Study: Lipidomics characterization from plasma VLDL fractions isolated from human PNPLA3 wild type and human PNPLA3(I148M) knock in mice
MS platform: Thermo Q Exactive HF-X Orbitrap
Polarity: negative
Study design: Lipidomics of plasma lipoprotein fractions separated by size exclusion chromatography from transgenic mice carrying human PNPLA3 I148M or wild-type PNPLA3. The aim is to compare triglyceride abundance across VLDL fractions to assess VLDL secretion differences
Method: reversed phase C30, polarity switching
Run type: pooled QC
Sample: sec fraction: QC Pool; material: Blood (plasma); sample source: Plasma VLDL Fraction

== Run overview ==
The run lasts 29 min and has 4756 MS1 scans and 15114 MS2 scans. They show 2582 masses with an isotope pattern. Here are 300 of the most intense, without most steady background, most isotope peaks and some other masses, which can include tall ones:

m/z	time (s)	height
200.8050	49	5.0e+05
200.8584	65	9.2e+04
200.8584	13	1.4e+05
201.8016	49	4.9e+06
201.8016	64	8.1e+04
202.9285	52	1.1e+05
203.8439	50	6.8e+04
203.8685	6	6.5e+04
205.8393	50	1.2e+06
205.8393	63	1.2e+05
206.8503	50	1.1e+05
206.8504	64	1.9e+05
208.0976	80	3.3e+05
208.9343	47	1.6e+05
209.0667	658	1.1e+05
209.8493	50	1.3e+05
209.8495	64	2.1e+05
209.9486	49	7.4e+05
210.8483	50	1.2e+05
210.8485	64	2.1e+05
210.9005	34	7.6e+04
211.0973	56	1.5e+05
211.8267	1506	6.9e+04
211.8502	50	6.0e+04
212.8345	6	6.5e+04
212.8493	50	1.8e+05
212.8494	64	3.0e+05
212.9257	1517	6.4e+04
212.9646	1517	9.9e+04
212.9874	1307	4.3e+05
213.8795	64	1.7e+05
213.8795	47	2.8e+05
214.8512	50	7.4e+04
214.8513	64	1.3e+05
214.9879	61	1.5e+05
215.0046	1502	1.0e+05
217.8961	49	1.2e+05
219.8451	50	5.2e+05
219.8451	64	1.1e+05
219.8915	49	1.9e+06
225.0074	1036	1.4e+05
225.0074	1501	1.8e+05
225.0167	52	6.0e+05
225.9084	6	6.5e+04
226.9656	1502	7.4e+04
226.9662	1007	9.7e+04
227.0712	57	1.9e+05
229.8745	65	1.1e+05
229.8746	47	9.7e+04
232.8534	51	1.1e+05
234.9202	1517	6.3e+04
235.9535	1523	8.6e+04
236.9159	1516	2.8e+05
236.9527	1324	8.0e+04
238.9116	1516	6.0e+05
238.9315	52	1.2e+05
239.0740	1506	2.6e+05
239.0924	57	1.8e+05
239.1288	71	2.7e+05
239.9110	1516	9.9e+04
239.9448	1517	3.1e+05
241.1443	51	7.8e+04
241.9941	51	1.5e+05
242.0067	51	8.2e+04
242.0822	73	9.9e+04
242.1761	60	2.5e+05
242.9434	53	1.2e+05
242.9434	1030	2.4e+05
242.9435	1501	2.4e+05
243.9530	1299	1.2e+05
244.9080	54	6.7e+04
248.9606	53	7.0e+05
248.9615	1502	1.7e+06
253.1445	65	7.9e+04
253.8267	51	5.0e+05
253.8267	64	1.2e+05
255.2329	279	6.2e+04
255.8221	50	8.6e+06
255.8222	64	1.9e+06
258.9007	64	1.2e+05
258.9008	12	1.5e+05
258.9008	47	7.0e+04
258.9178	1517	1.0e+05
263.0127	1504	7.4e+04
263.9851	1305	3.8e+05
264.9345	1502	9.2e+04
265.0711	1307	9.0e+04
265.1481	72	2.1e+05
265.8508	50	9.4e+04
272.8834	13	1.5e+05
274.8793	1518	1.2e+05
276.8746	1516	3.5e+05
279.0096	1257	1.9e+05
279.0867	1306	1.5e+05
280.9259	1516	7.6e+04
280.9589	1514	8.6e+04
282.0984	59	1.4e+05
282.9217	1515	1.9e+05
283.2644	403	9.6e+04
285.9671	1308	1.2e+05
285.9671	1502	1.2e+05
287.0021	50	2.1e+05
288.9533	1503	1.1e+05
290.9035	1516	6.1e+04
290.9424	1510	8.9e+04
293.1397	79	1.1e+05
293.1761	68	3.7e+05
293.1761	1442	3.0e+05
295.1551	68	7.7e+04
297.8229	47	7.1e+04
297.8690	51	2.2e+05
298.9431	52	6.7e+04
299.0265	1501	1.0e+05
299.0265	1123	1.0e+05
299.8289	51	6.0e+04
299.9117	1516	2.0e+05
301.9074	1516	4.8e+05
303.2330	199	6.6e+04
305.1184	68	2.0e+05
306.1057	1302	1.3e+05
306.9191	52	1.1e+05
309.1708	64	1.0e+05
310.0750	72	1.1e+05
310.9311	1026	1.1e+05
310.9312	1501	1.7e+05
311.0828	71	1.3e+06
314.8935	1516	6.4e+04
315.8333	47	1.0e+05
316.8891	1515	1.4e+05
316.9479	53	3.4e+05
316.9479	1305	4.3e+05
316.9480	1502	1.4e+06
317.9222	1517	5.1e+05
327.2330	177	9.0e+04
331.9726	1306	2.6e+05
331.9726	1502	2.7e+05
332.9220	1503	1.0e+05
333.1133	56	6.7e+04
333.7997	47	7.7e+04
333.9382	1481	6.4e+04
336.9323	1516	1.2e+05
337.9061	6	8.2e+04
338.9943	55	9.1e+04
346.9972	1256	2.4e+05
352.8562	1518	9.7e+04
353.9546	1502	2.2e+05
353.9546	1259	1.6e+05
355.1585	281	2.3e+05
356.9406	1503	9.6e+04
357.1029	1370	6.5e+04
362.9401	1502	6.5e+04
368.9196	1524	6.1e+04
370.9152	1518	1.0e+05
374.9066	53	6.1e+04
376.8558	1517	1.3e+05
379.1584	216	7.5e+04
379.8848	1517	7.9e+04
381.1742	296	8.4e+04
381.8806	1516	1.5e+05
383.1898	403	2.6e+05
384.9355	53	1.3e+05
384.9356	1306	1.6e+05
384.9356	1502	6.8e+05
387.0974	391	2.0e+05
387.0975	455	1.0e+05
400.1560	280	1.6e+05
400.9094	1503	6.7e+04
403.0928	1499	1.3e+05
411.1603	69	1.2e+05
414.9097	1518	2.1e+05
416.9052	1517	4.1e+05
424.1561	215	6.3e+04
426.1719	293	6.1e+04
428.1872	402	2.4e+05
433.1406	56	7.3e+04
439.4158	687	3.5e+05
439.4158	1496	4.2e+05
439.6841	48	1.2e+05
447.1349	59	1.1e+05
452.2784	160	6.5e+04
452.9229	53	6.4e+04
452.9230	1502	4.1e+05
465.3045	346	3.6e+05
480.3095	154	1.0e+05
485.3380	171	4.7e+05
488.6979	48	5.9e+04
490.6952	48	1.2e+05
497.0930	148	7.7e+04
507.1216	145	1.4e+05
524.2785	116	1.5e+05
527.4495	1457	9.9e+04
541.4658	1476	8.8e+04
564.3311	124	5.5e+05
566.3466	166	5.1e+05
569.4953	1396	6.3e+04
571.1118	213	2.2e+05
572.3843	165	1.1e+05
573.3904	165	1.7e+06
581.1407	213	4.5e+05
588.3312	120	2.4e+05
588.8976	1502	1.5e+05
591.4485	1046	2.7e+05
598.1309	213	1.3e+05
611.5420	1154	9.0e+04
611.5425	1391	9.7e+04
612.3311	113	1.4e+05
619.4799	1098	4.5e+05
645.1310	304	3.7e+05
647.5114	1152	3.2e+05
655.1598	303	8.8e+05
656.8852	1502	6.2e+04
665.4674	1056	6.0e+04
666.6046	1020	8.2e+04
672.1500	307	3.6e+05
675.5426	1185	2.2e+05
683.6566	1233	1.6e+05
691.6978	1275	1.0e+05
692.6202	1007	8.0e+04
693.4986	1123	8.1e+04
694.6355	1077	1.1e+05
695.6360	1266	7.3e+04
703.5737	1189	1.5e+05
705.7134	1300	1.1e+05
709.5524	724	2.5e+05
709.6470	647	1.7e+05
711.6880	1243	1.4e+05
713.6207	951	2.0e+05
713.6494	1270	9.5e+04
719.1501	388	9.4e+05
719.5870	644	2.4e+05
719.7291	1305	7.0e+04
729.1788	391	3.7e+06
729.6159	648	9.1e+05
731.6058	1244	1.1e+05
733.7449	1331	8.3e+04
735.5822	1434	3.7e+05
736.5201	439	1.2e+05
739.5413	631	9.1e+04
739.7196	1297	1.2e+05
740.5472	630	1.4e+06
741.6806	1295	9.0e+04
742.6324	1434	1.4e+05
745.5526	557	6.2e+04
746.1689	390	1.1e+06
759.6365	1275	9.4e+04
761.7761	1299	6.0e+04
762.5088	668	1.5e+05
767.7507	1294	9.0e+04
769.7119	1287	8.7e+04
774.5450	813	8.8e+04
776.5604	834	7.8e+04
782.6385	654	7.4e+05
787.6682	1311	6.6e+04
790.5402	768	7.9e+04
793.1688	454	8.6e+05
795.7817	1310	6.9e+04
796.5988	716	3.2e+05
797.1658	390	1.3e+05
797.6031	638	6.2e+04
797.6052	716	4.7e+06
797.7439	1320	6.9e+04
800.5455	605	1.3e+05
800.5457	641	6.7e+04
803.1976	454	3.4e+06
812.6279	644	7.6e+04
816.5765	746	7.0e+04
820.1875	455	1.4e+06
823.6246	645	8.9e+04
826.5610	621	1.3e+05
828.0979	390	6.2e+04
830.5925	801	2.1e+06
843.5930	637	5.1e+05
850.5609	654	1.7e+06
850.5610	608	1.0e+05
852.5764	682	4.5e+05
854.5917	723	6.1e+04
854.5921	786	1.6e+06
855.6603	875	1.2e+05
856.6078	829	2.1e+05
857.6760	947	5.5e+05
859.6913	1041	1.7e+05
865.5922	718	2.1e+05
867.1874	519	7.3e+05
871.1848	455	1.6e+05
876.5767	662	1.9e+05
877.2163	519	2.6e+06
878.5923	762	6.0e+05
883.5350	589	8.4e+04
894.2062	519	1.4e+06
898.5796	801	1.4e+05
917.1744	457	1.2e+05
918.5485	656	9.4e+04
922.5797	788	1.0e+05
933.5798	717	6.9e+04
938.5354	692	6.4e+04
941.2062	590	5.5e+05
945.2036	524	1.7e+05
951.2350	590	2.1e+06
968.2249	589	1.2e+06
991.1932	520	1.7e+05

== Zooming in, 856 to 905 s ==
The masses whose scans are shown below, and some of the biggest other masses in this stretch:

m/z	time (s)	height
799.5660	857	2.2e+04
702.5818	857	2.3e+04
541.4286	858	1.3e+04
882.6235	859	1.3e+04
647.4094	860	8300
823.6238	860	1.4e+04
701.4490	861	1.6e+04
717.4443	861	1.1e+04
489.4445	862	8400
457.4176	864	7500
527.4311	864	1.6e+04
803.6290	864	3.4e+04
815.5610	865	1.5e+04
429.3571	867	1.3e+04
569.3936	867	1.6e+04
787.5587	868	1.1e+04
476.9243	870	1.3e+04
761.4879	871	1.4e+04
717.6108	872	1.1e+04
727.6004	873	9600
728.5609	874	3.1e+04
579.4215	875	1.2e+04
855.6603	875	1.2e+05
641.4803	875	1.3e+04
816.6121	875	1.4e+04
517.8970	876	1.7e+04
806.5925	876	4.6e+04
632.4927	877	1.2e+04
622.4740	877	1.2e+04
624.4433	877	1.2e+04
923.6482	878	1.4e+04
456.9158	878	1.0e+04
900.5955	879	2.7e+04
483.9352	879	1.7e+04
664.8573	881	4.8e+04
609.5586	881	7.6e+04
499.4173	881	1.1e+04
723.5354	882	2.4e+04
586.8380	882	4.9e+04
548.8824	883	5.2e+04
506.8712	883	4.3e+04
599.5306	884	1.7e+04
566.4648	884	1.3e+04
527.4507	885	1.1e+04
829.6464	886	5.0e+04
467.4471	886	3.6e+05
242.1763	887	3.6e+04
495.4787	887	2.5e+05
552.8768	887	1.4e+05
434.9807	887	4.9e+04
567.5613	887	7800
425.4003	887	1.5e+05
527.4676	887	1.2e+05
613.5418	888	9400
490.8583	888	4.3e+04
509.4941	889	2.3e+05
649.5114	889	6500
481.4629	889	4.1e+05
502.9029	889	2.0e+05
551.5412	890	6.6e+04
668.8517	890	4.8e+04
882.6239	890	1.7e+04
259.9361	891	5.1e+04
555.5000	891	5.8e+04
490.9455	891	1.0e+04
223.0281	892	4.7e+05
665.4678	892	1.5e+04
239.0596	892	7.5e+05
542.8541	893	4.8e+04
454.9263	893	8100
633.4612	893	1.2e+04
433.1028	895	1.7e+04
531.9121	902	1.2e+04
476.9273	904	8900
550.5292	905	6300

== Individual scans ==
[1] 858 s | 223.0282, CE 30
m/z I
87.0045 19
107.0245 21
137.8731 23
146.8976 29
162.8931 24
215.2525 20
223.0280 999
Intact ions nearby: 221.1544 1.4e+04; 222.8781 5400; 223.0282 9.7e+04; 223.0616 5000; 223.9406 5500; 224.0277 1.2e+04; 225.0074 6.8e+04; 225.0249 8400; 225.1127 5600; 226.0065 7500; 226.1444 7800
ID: Reads as inorganic or metal-containing ion. A better scan would help confirm this.

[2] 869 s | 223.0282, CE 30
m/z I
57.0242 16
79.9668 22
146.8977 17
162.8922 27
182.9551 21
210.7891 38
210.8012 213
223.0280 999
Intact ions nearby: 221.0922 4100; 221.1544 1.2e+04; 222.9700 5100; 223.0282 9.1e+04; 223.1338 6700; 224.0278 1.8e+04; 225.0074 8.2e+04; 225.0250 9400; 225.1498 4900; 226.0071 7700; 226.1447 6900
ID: Reads as inorganic or metal-containing ion.

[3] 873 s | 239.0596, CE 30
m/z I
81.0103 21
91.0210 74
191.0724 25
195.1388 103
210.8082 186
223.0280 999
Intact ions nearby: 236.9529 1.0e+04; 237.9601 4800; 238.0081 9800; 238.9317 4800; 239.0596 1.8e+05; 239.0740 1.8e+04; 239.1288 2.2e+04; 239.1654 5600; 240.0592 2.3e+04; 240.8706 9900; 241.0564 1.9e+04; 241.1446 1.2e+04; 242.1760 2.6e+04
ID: Ranked ion formulas (unconfirmed): C8H15O6S-, score 0.20.

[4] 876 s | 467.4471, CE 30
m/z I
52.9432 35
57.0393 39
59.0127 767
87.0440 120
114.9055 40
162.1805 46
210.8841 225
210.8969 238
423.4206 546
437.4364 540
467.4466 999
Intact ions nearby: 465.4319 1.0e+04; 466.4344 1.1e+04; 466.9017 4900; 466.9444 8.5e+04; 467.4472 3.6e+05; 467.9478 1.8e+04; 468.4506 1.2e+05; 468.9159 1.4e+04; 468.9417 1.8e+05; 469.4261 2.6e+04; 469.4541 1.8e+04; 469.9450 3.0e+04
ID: Fragment formulas: 437.4364 C29H57O2-, 423.4206 C28H55O2-. Ion formula C30H59O3-; adduct and structure open.

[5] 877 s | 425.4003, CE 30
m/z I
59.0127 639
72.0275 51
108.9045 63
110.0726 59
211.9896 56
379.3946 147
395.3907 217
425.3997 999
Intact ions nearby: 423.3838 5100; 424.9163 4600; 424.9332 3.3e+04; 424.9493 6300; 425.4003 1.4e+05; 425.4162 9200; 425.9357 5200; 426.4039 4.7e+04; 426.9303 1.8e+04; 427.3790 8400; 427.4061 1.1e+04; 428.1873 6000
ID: Ion formula C27H53O3-; adduct and structure open.

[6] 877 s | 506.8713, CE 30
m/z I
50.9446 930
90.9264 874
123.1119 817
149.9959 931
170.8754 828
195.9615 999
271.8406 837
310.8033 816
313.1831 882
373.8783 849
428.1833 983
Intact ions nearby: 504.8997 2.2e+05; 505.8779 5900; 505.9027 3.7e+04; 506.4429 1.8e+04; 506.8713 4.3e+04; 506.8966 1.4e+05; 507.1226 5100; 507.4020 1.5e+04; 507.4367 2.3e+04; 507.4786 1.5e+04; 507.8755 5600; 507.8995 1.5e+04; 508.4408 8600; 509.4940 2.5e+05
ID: Reads as inorganic or metal-containing ion. The spectrum may be mixed.

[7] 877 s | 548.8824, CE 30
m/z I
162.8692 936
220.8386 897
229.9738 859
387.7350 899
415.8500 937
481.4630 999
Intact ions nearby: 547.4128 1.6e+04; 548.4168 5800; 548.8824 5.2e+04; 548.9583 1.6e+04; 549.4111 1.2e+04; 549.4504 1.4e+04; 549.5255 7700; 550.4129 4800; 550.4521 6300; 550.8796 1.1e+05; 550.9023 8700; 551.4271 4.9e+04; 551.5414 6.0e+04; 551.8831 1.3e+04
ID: Reads as inorganic or metal-containing ion.

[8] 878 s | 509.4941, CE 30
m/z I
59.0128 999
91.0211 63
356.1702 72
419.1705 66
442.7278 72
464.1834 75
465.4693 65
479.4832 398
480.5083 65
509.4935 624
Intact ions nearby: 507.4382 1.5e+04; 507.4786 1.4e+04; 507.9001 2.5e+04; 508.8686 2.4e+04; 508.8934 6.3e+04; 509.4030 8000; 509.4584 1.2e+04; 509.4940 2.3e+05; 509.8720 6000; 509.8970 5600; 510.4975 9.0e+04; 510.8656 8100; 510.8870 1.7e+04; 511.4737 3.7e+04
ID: Assigned product ions: 479.4832 C32H63O2-, 59.0128 C2H3O2-. Best ion formula, uncertain: C33H65O3-.

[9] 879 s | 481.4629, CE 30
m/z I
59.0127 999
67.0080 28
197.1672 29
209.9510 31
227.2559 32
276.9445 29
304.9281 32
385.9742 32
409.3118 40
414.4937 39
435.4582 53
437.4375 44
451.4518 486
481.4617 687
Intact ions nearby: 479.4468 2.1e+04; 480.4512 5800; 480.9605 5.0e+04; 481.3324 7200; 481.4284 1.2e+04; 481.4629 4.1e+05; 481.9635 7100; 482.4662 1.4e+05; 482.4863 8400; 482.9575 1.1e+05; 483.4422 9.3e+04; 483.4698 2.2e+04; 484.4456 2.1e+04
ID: Ion formula C31H61O3-; adduct and structure open.

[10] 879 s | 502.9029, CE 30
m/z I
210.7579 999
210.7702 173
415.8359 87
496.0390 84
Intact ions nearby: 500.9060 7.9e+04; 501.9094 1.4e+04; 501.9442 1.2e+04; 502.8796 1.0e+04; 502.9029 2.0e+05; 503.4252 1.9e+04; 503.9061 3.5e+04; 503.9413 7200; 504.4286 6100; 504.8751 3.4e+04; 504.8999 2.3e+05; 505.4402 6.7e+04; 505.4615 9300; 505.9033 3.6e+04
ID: Reads as inorganic or metal-containing ion.

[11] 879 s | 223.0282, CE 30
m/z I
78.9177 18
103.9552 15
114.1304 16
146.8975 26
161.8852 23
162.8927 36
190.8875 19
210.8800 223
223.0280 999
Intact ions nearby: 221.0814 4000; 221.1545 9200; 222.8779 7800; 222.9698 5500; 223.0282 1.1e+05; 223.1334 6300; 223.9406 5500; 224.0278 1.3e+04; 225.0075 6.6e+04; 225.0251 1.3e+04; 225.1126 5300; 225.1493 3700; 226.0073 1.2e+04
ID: Reads as inorganic or metal-containing ion.

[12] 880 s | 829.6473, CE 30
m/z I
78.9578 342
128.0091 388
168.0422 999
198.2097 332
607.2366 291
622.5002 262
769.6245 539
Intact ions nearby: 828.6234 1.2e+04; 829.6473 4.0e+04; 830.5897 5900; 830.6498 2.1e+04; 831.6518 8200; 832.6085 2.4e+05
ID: [M+HCOO]- of SM 40:2;O2, C45H89N2O6P (rule-based lipid annotation).

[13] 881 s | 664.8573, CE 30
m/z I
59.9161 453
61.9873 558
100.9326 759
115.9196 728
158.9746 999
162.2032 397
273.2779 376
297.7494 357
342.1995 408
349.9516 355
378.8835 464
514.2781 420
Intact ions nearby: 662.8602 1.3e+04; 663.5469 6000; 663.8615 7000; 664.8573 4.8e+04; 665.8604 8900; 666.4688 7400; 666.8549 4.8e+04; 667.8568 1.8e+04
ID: Reads as inorganic or metal-containing ion.

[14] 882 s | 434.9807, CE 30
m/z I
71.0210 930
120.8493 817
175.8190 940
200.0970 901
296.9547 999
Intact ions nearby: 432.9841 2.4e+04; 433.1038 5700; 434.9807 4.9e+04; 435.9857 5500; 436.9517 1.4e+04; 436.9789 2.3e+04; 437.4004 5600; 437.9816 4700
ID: Reads as inorganic or metal-containing ion.

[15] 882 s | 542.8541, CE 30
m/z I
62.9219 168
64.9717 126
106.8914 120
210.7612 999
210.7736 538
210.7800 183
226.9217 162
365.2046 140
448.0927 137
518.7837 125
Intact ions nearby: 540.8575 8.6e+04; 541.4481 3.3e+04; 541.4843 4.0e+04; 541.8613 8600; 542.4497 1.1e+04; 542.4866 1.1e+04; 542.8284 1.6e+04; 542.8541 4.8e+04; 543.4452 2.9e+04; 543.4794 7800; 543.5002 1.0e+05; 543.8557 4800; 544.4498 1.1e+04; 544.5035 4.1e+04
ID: Reads as inorganic or metal-containing ion.

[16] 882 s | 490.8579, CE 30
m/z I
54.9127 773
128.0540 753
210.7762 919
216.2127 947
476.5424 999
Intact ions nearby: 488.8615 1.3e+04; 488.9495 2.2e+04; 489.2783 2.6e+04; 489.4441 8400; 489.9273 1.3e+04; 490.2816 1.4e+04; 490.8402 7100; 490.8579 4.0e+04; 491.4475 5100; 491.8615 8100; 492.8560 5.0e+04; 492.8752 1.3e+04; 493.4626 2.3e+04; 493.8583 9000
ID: Reads as inorganic or metal-containing ion.

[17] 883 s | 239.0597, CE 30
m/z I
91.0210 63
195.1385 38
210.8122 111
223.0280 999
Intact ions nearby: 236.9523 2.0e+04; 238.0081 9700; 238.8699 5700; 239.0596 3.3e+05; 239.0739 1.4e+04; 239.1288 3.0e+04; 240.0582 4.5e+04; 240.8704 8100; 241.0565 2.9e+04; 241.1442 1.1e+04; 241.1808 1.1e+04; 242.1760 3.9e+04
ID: Ranked ion formulas (unconfirmed): C8H15O6S-, score 0.48.

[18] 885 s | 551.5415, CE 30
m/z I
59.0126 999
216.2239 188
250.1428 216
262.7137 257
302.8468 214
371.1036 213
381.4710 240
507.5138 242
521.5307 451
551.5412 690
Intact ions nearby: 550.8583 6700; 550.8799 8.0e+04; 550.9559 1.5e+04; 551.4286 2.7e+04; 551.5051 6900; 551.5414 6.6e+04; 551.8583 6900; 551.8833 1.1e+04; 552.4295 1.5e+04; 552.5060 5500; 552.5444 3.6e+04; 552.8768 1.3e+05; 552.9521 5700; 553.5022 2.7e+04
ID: Fragments: 521.5307 C35H69O2-, 507.5138 C34H67O2-. Ion formula C36H71O3-; adduct and structure open.

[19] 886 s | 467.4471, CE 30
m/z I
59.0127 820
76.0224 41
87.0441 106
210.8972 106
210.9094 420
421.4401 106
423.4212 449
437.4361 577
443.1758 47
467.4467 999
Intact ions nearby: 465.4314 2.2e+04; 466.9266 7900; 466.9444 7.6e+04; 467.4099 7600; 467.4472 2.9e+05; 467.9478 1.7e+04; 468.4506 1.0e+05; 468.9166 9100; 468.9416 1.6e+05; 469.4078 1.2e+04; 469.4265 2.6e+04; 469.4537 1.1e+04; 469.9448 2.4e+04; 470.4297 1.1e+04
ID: Fragment formulas: 437.4361 C29H57O2-, 423.4212 C28H55O2-, 421.4401 C29H57O-, 59.0127 C2H3O2-. Ion formula C30H59O3-; adduct and structure open. Likely class: Fatty Acyls.

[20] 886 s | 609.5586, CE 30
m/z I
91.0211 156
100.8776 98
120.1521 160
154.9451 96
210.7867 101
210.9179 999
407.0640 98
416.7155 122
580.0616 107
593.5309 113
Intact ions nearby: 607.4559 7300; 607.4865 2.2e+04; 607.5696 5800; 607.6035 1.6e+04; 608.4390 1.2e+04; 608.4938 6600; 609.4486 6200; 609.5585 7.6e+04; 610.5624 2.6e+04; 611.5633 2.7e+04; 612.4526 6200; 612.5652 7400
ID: Reads as inorganic or metal-containing ion.

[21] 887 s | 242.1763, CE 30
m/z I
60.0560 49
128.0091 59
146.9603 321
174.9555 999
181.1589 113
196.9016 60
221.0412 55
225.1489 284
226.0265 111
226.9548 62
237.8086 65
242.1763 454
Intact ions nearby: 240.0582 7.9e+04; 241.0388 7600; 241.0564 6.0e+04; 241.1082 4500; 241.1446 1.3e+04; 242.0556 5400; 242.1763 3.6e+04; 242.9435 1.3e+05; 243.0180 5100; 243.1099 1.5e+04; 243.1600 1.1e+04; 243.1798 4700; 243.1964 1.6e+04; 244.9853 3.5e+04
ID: Best ion formula, uncertain: C13H24NO3-. This spectrum alone may not be enough to confirm it. Much of the strong signal is not assigned to this ion.

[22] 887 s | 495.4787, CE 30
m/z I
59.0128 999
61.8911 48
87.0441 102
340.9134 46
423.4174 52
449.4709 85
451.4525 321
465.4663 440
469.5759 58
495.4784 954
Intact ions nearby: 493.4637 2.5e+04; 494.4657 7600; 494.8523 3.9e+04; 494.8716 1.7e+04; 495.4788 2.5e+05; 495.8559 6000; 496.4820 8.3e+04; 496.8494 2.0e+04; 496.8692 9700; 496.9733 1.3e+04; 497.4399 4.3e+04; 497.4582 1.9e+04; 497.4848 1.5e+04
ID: Assigned product ions: 465.4663 C31H61O2-, 451.4525 C30H59O2-, 449.4709 C31H61O-, 87.0441 C4H7O2-, 59.0128 C2H3O2-. Ion formula C32H63O3-; adduct and structure open.

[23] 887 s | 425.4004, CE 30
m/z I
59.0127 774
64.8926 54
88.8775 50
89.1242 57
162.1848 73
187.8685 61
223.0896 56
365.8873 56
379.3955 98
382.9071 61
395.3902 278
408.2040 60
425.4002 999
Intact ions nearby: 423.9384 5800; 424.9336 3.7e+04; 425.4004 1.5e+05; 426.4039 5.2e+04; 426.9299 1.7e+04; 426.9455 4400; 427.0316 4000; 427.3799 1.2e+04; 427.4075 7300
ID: Ion formula C27H53O3-; adduct and structure open.

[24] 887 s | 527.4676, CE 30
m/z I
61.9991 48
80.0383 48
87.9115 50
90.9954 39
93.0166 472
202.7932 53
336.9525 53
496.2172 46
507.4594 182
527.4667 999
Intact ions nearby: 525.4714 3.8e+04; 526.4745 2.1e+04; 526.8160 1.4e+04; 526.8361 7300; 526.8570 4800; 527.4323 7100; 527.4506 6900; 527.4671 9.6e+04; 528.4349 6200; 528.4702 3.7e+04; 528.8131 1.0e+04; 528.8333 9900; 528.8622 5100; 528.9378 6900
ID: Best ion formula, uncertain: C32H63O5-. Another ion of the same compound would help confirm this.

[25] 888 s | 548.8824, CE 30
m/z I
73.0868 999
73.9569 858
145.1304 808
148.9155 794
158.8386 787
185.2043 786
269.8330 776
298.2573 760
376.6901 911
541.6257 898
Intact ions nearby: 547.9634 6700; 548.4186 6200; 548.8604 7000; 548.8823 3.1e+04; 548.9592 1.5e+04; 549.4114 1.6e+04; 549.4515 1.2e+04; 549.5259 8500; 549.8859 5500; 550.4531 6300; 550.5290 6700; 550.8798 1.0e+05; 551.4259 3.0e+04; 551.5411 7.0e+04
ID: Reads as inorganic or metal-containing ion.

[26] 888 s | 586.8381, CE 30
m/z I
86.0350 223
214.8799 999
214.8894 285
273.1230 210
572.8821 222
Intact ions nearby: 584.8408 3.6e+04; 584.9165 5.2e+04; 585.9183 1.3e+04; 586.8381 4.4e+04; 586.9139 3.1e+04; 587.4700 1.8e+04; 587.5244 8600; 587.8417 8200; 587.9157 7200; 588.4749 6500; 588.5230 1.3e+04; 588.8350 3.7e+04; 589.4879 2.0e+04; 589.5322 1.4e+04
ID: Reads as inorganic or metal-containing ion.

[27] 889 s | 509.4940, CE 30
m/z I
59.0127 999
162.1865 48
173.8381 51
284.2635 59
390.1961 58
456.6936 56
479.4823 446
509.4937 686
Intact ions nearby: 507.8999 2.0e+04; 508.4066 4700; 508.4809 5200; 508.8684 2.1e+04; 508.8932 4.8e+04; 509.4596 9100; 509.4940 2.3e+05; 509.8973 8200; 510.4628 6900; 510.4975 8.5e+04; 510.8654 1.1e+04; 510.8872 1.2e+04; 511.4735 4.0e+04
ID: Best ion formula, uncertain: C33H65O3-.

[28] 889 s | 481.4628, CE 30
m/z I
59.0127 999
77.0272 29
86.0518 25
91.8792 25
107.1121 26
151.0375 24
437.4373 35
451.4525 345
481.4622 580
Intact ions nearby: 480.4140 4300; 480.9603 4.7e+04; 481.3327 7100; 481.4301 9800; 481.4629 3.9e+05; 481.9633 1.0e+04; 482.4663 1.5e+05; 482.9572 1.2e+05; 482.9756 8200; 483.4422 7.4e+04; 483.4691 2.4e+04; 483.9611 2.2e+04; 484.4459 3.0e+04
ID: Ion formula C31H61O3-; adduct and structure open.

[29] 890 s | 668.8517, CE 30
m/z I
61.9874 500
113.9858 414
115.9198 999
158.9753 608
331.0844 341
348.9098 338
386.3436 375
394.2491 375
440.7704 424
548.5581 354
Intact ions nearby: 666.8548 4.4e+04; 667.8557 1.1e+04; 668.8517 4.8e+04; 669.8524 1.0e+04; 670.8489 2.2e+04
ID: Reads as inorganic or metal-containing ion.

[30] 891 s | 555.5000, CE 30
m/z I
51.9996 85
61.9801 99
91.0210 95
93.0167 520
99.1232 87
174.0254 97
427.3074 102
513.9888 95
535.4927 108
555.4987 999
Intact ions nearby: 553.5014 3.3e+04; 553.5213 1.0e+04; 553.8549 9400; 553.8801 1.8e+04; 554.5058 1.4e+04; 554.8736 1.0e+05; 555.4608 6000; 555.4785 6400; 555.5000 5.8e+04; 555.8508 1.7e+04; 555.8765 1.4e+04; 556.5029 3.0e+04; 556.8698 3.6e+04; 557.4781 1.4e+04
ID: Best ion formula, uncertain: C34H67O5-. Another ion of the same compound would help confirm this.

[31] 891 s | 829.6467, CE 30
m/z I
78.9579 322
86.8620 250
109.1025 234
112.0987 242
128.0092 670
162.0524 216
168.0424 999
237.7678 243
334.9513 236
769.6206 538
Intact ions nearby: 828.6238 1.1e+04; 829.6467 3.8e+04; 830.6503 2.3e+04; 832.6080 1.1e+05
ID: Peaks explained: 769.6206 C44H86N2O6P-, 168.0424 C4H11NO4P-, 109.1025 C8H13-. SM 40:2;O2, C45H89N2O6P, [M+HCOO]-; sphingomyelin by its class-specific fragments. Sum composition; the individual chains are not resolved.

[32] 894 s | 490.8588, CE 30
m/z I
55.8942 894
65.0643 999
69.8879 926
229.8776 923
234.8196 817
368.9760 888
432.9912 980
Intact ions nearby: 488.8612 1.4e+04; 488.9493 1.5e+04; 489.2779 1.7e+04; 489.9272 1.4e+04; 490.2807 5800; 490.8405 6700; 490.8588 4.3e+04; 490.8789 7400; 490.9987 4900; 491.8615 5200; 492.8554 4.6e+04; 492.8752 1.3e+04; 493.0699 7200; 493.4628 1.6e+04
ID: Reads as inorganic or metal-containing ion.

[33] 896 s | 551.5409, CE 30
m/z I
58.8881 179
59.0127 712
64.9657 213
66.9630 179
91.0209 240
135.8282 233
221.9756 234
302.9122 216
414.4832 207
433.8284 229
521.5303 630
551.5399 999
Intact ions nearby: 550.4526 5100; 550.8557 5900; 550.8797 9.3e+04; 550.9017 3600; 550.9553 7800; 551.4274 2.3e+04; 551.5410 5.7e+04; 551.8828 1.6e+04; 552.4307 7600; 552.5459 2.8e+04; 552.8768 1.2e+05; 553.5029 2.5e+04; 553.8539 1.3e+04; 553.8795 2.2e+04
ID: Reads as inorganic or metal-containing ion.

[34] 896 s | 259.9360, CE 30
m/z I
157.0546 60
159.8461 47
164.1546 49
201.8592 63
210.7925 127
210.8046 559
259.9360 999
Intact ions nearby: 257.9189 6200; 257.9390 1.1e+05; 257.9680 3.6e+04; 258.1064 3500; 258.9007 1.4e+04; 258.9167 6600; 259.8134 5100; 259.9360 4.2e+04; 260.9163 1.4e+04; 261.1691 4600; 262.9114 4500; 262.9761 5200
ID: Reads as inorganic or metal-containing ion.

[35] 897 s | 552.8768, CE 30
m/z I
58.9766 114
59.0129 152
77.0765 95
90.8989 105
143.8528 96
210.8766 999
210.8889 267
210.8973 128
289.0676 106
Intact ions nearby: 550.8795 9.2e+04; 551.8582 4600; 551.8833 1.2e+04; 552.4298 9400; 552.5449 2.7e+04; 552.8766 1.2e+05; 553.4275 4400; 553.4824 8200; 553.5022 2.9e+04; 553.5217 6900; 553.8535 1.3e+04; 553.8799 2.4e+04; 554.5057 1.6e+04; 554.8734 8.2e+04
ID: Reads as inorganic or metal-containing ion.

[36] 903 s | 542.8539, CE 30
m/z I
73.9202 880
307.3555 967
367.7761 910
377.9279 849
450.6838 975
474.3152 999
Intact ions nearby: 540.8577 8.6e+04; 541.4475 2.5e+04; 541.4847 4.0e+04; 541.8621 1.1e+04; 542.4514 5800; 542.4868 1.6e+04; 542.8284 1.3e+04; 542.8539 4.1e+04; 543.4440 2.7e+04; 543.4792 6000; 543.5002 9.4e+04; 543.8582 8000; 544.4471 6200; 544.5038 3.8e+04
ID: Reads as inorganic or metal-containing ion.

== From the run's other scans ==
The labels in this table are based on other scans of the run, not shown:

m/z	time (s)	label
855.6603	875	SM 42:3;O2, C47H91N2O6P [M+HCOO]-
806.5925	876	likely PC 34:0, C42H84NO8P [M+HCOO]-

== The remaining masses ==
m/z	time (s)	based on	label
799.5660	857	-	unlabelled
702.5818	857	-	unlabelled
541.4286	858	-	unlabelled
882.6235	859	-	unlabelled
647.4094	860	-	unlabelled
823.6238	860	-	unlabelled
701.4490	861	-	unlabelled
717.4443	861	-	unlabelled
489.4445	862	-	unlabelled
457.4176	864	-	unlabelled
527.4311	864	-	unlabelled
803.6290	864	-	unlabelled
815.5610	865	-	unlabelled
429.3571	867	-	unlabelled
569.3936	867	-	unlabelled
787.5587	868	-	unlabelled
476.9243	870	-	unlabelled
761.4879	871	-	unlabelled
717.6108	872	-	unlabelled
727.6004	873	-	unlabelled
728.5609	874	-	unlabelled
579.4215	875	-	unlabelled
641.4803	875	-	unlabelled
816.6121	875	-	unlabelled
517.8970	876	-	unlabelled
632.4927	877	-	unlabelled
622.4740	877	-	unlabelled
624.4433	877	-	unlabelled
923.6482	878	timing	probably [M+HCOO+HCOONa]- of the molecule that gives 855.6603 (SM 42:3;O2)
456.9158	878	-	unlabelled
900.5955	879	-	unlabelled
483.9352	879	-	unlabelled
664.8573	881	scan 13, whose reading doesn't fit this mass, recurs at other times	unlabelled (perhaps background, or a peak's tail)
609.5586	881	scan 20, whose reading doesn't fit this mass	unlabelled
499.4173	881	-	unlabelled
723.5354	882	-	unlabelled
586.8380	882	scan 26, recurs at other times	probably an inorganic or metal-containing ion (perhaps background, or a peak's tail)
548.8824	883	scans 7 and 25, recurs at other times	probably an inorganic or metal-containing ion (perhaps background, or a peak's tail)
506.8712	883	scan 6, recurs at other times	probably an inorganic or metal-containing ion (perhaps background, or a peak's tail)
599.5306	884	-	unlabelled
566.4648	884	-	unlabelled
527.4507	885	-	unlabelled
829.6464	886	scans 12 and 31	SM 40:2;O2, C45H89N2O6P [M+HCOO]-
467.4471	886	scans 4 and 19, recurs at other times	probably C30H59O3- (perhaps background, or a peak's tail)
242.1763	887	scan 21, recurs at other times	tentatively C13H24NO3- (the spectrum may be mixed) (perhaps background, or a peak's tail)
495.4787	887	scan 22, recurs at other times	C32H63O3- (perhaps background, or a peak's tail)
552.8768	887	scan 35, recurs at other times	probably an inorganic or metal-containing ion (perhaps background, or a peak's tail)
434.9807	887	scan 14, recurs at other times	probably an inorganic or metal-containing ion (perhaps background, or a peak's tail)
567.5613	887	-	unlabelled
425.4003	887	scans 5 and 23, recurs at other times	probably C27H53O3- (perhaps background, or a peak's tail)
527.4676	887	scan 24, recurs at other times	tentatively C32H63O5- (perhaps background, or a peak's tail)
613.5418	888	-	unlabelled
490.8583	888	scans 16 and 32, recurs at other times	probably an inorganic or metal-containing ion (perhaps background, or a peak's tail)
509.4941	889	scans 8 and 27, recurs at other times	tentatively C33H65O3- (perhaps background, or a peak's tail)
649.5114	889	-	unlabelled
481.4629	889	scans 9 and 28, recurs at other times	probably C31H61O3- (perhaps background, or a peak's tail)
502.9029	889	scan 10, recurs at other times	probably an inorganic or metal-containing ion (perhaps background, or a peak's tail)
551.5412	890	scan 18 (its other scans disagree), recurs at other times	probably C36H71O3- (perhaps background, or a peak's tail)
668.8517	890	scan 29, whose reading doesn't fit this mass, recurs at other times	unlabelled (perhaps background, or a peak's tail)
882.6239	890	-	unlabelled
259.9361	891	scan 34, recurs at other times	probably an inorganic or metal-containing ion (perhaps background, or a peak's tail)
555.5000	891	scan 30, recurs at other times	tentatively C34H67O5- (perhaps background, or a peak's tail)
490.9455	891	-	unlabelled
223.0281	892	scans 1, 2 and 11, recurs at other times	probably an inorganic or metal-containing ion (perhaps background, or a peak's tail)
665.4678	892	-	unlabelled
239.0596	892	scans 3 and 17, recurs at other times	unlabelled (perhaps background, or a peak's tail)
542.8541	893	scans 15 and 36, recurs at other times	probably an inorganic or metal-containing ion (perhaps background, or a peak's tail)
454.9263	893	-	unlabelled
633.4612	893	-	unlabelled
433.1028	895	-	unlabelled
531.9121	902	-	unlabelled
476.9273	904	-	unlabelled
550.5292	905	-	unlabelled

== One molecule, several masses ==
- At 875 s, 2 masses probably come from one molecule, SM 42:3;O2 (C47H91N2O6P): 855.6603 [M+HCOO]- and 923.6482 [M+HCOO+HCOONa]-.